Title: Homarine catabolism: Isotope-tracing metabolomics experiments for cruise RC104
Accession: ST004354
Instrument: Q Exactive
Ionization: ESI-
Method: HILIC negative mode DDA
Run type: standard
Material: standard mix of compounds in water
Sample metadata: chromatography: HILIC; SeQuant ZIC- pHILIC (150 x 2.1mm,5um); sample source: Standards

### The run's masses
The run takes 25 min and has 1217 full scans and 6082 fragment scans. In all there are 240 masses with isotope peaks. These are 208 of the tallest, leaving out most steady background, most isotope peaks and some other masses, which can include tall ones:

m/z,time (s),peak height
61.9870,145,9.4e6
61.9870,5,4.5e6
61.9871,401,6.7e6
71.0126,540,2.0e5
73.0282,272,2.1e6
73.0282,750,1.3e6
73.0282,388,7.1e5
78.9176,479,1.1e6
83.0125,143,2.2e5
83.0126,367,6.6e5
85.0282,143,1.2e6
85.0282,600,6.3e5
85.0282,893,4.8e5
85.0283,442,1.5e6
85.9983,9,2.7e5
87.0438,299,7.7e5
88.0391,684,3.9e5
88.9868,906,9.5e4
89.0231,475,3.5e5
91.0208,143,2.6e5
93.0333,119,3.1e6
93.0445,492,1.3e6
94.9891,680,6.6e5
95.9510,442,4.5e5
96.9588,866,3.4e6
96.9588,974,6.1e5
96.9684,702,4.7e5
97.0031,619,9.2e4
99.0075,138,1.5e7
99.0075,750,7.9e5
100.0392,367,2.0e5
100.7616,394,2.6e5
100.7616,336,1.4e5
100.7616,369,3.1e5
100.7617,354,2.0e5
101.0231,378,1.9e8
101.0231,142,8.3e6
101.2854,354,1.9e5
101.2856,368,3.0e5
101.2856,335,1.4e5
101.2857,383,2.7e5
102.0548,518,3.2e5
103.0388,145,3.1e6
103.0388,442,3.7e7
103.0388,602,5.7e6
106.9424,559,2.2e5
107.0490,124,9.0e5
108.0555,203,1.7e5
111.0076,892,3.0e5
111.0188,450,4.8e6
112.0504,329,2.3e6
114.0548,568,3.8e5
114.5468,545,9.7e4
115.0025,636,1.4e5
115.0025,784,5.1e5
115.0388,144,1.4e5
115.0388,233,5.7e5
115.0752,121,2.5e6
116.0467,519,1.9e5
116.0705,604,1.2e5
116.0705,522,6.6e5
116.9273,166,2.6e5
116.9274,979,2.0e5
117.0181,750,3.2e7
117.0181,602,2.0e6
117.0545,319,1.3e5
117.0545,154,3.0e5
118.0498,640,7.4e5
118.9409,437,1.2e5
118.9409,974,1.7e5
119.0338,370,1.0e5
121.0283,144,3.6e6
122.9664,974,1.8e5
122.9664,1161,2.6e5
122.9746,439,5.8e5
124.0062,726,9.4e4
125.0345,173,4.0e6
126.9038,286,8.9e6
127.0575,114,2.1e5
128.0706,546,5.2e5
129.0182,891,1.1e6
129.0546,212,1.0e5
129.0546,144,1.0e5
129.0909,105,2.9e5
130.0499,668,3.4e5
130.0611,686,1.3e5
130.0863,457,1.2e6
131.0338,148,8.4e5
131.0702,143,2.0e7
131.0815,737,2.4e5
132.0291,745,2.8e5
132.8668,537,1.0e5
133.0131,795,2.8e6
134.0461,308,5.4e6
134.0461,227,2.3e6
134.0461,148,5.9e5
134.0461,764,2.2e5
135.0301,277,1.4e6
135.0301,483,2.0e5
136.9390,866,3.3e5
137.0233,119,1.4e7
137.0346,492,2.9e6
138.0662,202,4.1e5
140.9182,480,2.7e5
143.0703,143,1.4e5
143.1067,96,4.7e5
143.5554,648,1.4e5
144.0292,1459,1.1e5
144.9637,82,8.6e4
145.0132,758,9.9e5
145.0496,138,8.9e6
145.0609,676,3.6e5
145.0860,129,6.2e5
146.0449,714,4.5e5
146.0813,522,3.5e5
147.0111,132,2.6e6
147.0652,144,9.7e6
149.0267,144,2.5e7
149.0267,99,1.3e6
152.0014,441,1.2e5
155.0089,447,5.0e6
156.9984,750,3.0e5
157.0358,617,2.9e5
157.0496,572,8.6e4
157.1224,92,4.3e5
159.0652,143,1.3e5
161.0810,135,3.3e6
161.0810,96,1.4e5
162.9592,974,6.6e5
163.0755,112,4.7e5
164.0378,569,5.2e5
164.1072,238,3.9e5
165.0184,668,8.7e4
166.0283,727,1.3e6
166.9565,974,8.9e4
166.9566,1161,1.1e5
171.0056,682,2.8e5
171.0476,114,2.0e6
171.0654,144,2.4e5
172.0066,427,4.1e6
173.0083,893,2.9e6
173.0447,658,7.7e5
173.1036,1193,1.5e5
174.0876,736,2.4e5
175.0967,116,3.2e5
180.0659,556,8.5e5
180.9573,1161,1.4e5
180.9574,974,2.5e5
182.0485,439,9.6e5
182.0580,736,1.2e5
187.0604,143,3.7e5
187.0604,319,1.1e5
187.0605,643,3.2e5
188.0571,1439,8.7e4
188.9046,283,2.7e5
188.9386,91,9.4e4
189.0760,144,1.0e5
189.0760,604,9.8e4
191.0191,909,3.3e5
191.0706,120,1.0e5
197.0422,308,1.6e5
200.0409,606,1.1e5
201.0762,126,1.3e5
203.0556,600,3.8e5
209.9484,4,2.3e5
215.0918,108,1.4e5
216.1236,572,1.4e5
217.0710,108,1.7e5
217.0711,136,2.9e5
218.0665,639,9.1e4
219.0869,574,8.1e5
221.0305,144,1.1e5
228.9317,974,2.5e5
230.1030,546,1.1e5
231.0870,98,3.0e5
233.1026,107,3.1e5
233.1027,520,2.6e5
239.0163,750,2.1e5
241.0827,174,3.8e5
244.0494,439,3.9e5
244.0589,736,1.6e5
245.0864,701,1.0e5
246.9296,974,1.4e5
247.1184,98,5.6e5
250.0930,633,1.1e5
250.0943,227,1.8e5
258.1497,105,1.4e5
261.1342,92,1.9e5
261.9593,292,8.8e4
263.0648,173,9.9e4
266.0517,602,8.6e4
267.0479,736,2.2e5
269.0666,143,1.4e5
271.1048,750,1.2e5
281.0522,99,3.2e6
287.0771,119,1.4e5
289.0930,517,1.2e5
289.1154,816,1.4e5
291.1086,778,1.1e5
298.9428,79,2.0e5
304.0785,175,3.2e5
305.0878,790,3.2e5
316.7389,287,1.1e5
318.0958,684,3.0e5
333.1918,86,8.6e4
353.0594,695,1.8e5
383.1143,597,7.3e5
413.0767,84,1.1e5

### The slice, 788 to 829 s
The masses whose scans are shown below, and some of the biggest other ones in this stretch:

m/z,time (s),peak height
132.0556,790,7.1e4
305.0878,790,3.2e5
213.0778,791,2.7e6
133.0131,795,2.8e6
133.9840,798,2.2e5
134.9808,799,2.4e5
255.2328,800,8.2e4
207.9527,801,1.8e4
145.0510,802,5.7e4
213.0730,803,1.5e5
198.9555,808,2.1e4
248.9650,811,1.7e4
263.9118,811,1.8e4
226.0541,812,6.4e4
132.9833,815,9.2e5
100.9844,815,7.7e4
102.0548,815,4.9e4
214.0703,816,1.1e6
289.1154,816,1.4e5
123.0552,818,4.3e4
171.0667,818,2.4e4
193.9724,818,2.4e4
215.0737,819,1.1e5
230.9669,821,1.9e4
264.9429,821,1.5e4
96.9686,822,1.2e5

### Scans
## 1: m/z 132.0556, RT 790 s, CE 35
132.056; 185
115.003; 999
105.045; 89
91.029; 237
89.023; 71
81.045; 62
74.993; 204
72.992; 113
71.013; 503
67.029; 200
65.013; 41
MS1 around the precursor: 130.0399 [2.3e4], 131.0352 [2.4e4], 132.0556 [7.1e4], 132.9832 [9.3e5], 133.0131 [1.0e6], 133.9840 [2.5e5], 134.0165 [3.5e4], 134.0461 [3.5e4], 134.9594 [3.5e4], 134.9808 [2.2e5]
The ion is C7H6N3-. A better scan would help confirm this. Some main peaks are unassigned, so the spectrum may be mixed.

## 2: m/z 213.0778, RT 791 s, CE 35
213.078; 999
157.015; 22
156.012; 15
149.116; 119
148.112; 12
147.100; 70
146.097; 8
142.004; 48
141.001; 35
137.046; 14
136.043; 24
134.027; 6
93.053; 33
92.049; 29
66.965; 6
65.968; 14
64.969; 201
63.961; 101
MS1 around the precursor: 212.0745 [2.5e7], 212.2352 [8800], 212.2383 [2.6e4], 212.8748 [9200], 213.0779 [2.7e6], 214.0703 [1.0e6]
Mass differences fit C4H8 to 157.015. Fragments with one fitting formula: 149.116 C7H17O3-, 148.112 C10H14N-.

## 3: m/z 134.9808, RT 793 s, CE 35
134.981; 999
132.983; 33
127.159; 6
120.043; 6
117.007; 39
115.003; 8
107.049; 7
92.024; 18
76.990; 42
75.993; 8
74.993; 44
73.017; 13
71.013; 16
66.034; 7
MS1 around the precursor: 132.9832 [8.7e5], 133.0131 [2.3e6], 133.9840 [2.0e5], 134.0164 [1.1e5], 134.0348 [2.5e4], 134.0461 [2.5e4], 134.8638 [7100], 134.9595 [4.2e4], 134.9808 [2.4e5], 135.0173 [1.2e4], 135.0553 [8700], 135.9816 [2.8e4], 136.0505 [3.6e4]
Not annotated.

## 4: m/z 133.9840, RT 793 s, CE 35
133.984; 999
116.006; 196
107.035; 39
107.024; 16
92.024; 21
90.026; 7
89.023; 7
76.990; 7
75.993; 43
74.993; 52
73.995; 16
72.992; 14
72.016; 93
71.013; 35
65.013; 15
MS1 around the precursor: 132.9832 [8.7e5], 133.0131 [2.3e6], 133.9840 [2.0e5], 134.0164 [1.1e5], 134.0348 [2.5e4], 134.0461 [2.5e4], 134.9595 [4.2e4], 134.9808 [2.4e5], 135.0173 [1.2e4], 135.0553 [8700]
Fragments with one fitting formula: 72.992 C2HO3-.

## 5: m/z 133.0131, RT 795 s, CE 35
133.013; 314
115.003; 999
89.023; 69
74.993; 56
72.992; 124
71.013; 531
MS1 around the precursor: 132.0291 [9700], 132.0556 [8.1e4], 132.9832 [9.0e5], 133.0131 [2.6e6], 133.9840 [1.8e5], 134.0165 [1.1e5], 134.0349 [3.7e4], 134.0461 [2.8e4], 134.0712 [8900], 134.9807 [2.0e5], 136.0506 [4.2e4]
[M-H]-, C4H6O5, O=C(O)CC(O)C(=O)O, Malic acid [level 2] No standard was run, so an isomer is possible.
Assigned peaks: 71.013 = C3H3O2- (loss of CH2O3); 72.992 = C2HO3- (loss of C2H4O2); 89.023 = C3H5O3- (loss of CO2); 115.003 = C4H3O4- (loss of H2O); 133.013 = C4H5O5- precursor

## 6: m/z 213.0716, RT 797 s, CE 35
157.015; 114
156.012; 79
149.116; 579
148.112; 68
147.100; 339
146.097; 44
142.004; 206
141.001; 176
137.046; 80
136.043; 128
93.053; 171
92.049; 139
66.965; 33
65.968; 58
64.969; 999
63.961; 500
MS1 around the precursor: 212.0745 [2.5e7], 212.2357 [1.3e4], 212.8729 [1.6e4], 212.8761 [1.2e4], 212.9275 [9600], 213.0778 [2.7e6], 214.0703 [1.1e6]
Unknown. The spectrum may be mixed.

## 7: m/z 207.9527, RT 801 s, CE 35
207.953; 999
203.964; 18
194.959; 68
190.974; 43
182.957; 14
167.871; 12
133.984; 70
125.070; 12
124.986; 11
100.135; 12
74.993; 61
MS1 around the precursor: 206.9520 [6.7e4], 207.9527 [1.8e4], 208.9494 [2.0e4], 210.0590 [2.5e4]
Reads as inorganic or metal-containing ion. Estimated probability 0.80.

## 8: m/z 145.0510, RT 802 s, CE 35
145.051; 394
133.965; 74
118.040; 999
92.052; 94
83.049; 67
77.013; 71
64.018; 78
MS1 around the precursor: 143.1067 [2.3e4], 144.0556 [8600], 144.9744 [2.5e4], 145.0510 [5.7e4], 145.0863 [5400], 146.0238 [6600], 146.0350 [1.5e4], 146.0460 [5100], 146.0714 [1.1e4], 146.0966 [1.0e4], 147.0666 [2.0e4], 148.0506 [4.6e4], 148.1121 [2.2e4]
C7H5N4-; most likely C7H6N4 as [M-H]-. No structure assigned. Estimated probability 0.97.
Assigned peaks: 64.018 = C4H2N- (loss of C3H3N3); 77.013 = C4HN2- (loss of C3H4N2); 118.040 = C6H4N3- (loss of HCN); 145.051 = C7H5N4- precursor

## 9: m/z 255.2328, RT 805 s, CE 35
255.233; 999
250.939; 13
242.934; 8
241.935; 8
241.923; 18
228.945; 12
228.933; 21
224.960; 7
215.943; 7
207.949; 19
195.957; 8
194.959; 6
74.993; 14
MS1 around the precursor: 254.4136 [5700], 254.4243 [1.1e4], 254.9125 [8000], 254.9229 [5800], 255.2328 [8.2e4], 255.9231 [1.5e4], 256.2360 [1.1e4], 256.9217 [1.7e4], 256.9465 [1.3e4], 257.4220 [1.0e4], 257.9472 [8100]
The ion is C16H31O2-.

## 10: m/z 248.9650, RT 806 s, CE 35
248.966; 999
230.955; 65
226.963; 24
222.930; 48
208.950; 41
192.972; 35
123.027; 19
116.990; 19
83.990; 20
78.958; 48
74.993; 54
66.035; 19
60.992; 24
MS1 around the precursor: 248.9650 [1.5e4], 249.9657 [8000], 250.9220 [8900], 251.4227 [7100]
Reads as inorganic or metal-containing ion. Estimated probability 0.80.

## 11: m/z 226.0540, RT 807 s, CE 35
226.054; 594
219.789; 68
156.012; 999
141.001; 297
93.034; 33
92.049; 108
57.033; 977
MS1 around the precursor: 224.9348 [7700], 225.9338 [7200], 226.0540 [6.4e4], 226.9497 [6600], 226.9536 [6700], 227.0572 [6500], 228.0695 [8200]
Tentatively N-(3-oxobutyl)benzenesulfonamide, CC(=O)CCNS(=O)(=O)c1ccccc1 (C10H13NO3S, [M-H]-). Estimated probability 0.54. Class: Benzene and substituted derivatives.
Structure candidates for C10H13NO3S [M-H]-, most likely first: N-(3-oxobutyl)benzenesulfonamide, CC(=O)CCNS(=O)(=O)c1ccccc1 0.54; CC(C=O)CNS(=O)(=O)c1ccccc1 (in silico) 0.03; none of these 0.43
Assigned peaks: 57.033 = C3H5O-; 92.049 = C6H6N-; 141.001 = C6H5O2S- (loss of C4H7NO); 156.012 = C6H6NO2S- (loss of C4H6O); 226.054 = C10H12NO3S- precursor

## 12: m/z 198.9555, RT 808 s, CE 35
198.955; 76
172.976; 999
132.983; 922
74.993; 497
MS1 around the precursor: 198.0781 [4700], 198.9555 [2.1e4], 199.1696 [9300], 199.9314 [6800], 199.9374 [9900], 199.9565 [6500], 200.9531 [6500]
Reads as inorganic or metal-containing ion. Estimated probability 0.80.

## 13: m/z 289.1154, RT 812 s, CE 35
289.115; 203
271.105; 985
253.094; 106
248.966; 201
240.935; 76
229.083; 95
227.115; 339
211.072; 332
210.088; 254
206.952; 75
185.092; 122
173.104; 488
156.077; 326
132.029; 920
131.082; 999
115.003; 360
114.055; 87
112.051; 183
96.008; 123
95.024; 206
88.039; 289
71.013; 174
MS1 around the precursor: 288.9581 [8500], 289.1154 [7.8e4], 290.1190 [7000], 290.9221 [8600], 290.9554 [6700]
Best structure, with high confidence: Argininosuccinic acid, N=C(NCCCC(N)C(=O)O)NC(CC(=O)O)C(=O)O (C10H18N4O6, [M-H]-). Estimated probability 0.99.
Structure candidates for C10H18N4O6 [M-H]-, most likely first: Argininosuccinic acid, N=C(NCCCC(N)C(=O)O)NC(CC(=O)O)C(=O)O 0.99; none of these 0.01
Assigned peaks: 71.013 = C3H3O2-; 88.039 = C3H6NO2-; 95.024 = C4H3N2O-; 96.008 = C4H2NO2-; 112.051 = C4H6N3O-; 114.055 = C5H8NO2- (piece *CCCC(N)C(=O)O); 115.003 = C4H3O4- (piece *C(CC(=O)O)C(=O)O); 131.082 = C5H11N2O2- (piece *NCCCC(N)C(=O)O); 132.029 = C4H6NO4- (piece *NC(CC(=O)O)C(=O)O); 156.077 = C6H10N3O2- (piece *C(=N)NCCCC(N)C(=O)O); 173.104 = C6H13N4O2- (piece *NC(=N)NCCCC(N)C(=O)O); 185.092 = C8H13N2O3-; 210.088 = C9H12N3O3- (loss of CH5NO3); 211.072 = C9H11N2O4- (loss of CH6N2O2); 229.083 = C9H13N2O5- (loss of CH4N2O); 253.094 = C10H13N4O4- (loss of 2 H2O); 289.115 = C10H17N4O6- precursor

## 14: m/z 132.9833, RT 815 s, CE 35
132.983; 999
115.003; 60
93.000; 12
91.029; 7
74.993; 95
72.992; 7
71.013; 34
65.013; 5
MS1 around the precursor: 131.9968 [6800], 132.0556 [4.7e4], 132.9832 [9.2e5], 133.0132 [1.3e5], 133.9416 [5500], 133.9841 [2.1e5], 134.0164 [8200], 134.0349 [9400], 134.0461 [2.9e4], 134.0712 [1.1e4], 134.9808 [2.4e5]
Fragments with one fitting formula: 72.992 C2HO3-, 71.013 C3H3O2-.

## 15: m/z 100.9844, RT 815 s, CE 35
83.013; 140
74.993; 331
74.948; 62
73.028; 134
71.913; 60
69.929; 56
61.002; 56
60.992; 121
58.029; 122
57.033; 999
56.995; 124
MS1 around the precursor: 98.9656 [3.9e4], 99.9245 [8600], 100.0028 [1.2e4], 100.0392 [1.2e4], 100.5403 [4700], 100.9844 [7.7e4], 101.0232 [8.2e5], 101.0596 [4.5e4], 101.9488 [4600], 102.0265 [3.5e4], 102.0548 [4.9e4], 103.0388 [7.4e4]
Not annotated. The spectrum may be mixed.

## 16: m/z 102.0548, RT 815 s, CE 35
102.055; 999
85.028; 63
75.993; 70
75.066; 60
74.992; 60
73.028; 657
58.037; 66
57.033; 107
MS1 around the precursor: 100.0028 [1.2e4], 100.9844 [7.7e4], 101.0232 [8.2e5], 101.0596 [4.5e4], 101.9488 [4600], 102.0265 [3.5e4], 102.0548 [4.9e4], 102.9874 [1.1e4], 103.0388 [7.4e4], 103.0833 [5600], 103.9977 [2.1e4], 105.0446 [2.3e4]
C4H8NO2-; most likely C4H9NO2 as [M-H]-. No structure assigned. Estimated probability 0.83.
Structure candidates for C4H9NO2 [M-H]-, most likely first: 3-aminoisobutanoic acid, CC(CN)C(=O)O 0.13; none of these 0.87
Assigned peaks: 57.033 = C3H5O- (loss of CH3NO); 73.028 = C3H5O2- (loss of CH3N); 85.028 = C4H5O2- (loss of NH3); 102.055 = C4H8NO2- precursor

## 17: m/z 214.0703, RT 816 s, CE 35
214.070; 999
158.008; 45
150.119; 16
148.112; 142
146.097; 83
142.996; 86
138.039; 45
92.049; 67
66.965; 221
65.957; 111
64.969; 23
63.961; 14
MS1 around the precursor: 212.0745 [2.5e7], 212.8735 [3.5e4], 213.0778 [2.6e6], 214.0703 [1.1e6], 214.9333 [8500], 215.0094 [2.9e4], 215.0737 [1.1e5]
Mass differences fit C4H8 to 158.008. Fragments with one fitting formula: 142.996 C5H3O5-.

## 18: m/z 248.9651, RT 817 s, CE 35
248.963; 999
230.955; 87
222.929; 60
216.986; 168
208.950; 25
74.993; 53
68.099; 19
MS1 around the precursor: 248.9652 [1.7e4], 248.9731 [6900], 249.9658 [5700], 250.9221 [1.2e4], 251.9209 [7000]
Reads as metal adduct ion. Estimated probability 0.51.

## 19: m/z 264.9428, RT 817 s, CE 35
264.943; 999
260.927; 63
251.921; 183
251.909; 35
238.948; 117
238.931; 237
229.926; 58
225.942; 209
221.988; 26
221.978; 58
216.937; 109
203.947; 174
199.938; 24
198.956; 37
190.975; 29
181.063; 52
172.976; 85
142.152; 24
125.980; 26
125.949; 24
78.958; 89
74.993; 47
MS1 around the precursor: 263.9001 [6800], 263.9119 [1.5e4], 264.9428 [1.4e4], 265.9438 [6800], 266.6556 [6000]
Reads as inorganic or metal-containing ion. Estimated probability 0.80.

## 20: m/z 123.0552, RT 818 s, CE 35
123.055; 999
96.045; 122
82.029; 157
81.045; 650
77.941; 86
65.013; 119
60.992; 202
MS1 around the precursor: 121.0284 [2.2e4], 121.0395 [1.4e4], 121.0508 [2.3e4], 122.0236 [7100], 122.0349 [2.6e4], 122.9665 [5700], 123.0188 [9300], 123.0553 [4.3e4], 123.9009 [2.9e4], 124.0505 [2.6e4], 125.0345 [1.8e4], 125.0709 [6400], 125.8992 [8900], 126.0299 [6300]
C6H7N2O-; most likely C6H8N2O as [M-H]-. No structure assigned. A better scan would help confirm this. Estimated probability 0.80.
Assigned peaks: 65.013 = C3HN2- (loss of C3H6O); 81.045 = C4H5N2- (loss of C2H2O); 82.029 = C4H4NO- (loss of C2H3N); 96.045 = C5H6NO- (loss of HCN); 123.055 = C6H7N2O- precursor

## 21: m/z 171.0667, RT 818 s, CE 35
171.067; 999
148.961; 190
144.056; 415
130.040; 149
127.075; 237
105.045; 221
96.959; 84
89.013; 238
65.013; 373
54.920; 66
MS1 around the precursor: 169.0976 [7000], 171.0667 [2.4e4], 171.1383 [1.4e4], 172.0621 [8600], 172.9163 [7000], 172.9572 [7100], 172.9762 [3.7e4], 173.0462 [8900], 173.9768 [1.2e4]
Best ion formula, uncertain: C9H7N4-. The call may need more than this one scan. Estimated probability 0.71.
Structure candidates for C9H8N4 [M-H]-, most likely first: 2-(2-phenylhydrazinyl)propanedinitrile, N#CC(C#N)NNc1ccccc1 0.13; CC(CC(C#N)C#N)C(C#N)C#N (in silico) 0.04; 2-ethylpropane-1,1,3,3-tetracarbonitrile, CCC(C(C#N)C#N)C(C#N)C#N 0.04; none of these 0.79
Assigned peaks: 65.013 = C3HN2-; 105.045 = C6H5N2- (loss of C3H2N2); 130.040 = C7H4N3- (loss of C2H3N); 144.056 = C8H6N3- (loss of HCN); 171.067 = C9H7N4- precursor

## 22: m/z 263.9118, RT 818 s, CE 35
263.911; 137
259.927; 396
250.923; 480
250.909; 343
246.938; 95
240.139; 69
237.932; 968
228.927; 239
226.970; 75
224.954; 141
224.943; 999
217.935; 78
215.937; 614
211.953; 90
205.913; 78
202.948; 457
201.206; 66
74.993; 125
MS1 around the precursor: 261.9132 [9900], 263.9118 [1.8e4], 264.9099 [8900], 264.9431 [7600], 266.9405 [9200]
Reads as inorganic or metal-containing ion. Estimated probability 0.80.

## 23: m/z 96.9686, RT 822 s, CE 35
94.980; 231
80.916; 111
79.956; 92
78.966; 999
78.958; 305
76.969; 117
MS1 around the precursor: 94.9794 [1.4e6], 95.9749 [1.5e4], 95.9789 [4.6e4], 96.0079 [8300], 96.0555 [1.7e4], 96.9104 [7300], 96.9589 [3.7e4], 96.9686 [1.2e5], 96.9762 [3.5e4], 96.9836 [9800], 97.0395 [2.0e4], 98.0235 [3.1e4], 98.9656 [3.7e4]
Reads as inorganic or metal-containing ion. Estimated probability 0.80.

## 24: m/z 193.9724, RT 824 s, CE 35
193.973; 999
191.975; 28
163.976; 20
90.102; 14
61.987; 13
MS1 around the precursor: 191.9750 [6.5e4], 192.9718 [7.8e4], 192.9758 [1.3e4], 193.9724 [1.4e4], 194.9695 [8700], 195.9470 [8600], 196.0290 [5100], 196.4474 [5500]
Reads as inorganic or metal-containing ion. Estimated probability 0.65.

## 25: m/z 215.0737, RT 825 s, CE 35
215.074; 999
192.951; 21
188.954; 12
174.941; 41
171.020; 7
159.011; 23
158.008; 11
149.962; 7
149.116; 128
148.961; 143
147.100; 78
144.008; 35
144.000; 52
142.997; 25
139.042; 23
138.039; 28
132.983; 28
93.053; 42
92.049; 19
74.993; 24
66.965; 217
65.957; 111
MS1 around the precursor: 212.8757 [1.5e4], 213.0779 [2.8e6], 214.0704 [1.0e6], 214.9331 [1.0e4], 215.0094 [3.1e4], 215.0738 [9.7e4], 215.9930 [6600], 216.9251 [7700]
Mass differences fit C4H8 to 159.011.

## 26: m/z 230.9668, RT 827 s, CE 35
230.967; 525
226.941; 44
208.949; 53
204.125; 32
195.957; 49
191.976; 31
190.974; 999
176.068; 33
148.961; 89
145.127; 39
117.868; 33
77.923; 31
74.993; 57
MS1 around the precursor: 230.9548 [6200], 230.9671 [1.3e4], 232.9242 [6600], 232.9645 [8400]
Reads as inorganic or metal-containing ion. Estimated probability 0.80.

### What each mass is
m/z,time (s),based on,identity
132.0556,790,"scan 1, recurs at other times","probably C7H6N3- (the spectrum may be mixed) (perhaps background, or a peak's tail)"
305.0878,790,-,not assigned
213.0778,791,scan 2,not assigned
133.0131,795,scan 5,"putatively Malic acid, C4H6O5 [M-H]-"
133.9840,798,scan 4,not assigned
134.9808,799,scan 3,not assigned
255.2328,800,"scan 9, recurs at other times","probably C16H31O2- (perhaps background, or a peak's tail)"
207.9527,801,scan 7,probably an inorganic or metal-containing ion
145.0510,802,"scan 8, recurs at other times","probably C7H6N4 [M-H]- (perhaps background, or a peak's tail)"
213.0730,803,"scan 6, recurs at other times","not assigned (perhaps background, or a peak's tail)"
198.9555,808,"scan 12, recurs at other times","probably an inorganic or metal-containing ion (perhaps background, or a peak's tail)"
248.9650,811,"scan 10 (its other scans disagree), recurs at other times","probably an inorganic or metal-containing ion (perhaps background, or a peak's tail)"
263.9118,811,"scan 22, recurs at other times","probably an inorganic or metal-containing ion (perhaps background, or a peak's tail)"
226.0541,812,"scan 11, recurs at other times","tentatively N-(3-oxobutyl)benzenesulfonamide, C10H13NO3S [M-H]- (perhaps background, or a peak's tail)"
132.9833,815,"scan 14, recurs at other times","not assigned (perhaps background, or a peak's tail)"
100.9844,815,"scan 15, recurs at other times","not assigned (perhaps background, or a peak's tail)"
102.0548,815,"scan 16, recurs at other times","probably C4H9NO2 [M-H]- (perhaps background, or a peak's tail)"
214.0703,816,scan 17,not assigned
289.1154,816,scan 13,"Argininosuccinic acid, C10H18N4O6 [M-H]-"
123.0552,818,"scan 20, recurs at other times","probably C6H8N2O [M-H]- (perhaps background, or a peak's tail)"
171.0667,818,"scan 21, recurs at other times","tentatively C9H7N4- (perhaps background, or a peak's tail)"
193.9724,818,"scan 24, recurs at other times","probably an inorganic or metal-containing ion (perhaps background, or a peak's tail)"
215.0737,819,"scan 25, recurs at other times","not assigned (perhaps background, or a peak's tail)"
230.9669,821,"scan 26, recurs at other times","probably an inorganic or metal-containing ion (perhaps background, or a peak's tail)"
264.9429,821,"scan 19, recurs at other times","probably an inorganic or metal-containing ion (perhaps background, or a peak's tail)"
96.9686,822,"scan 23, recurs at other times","probably an inorganic or metal-containing ion (perhaps background, or a peak's tail)"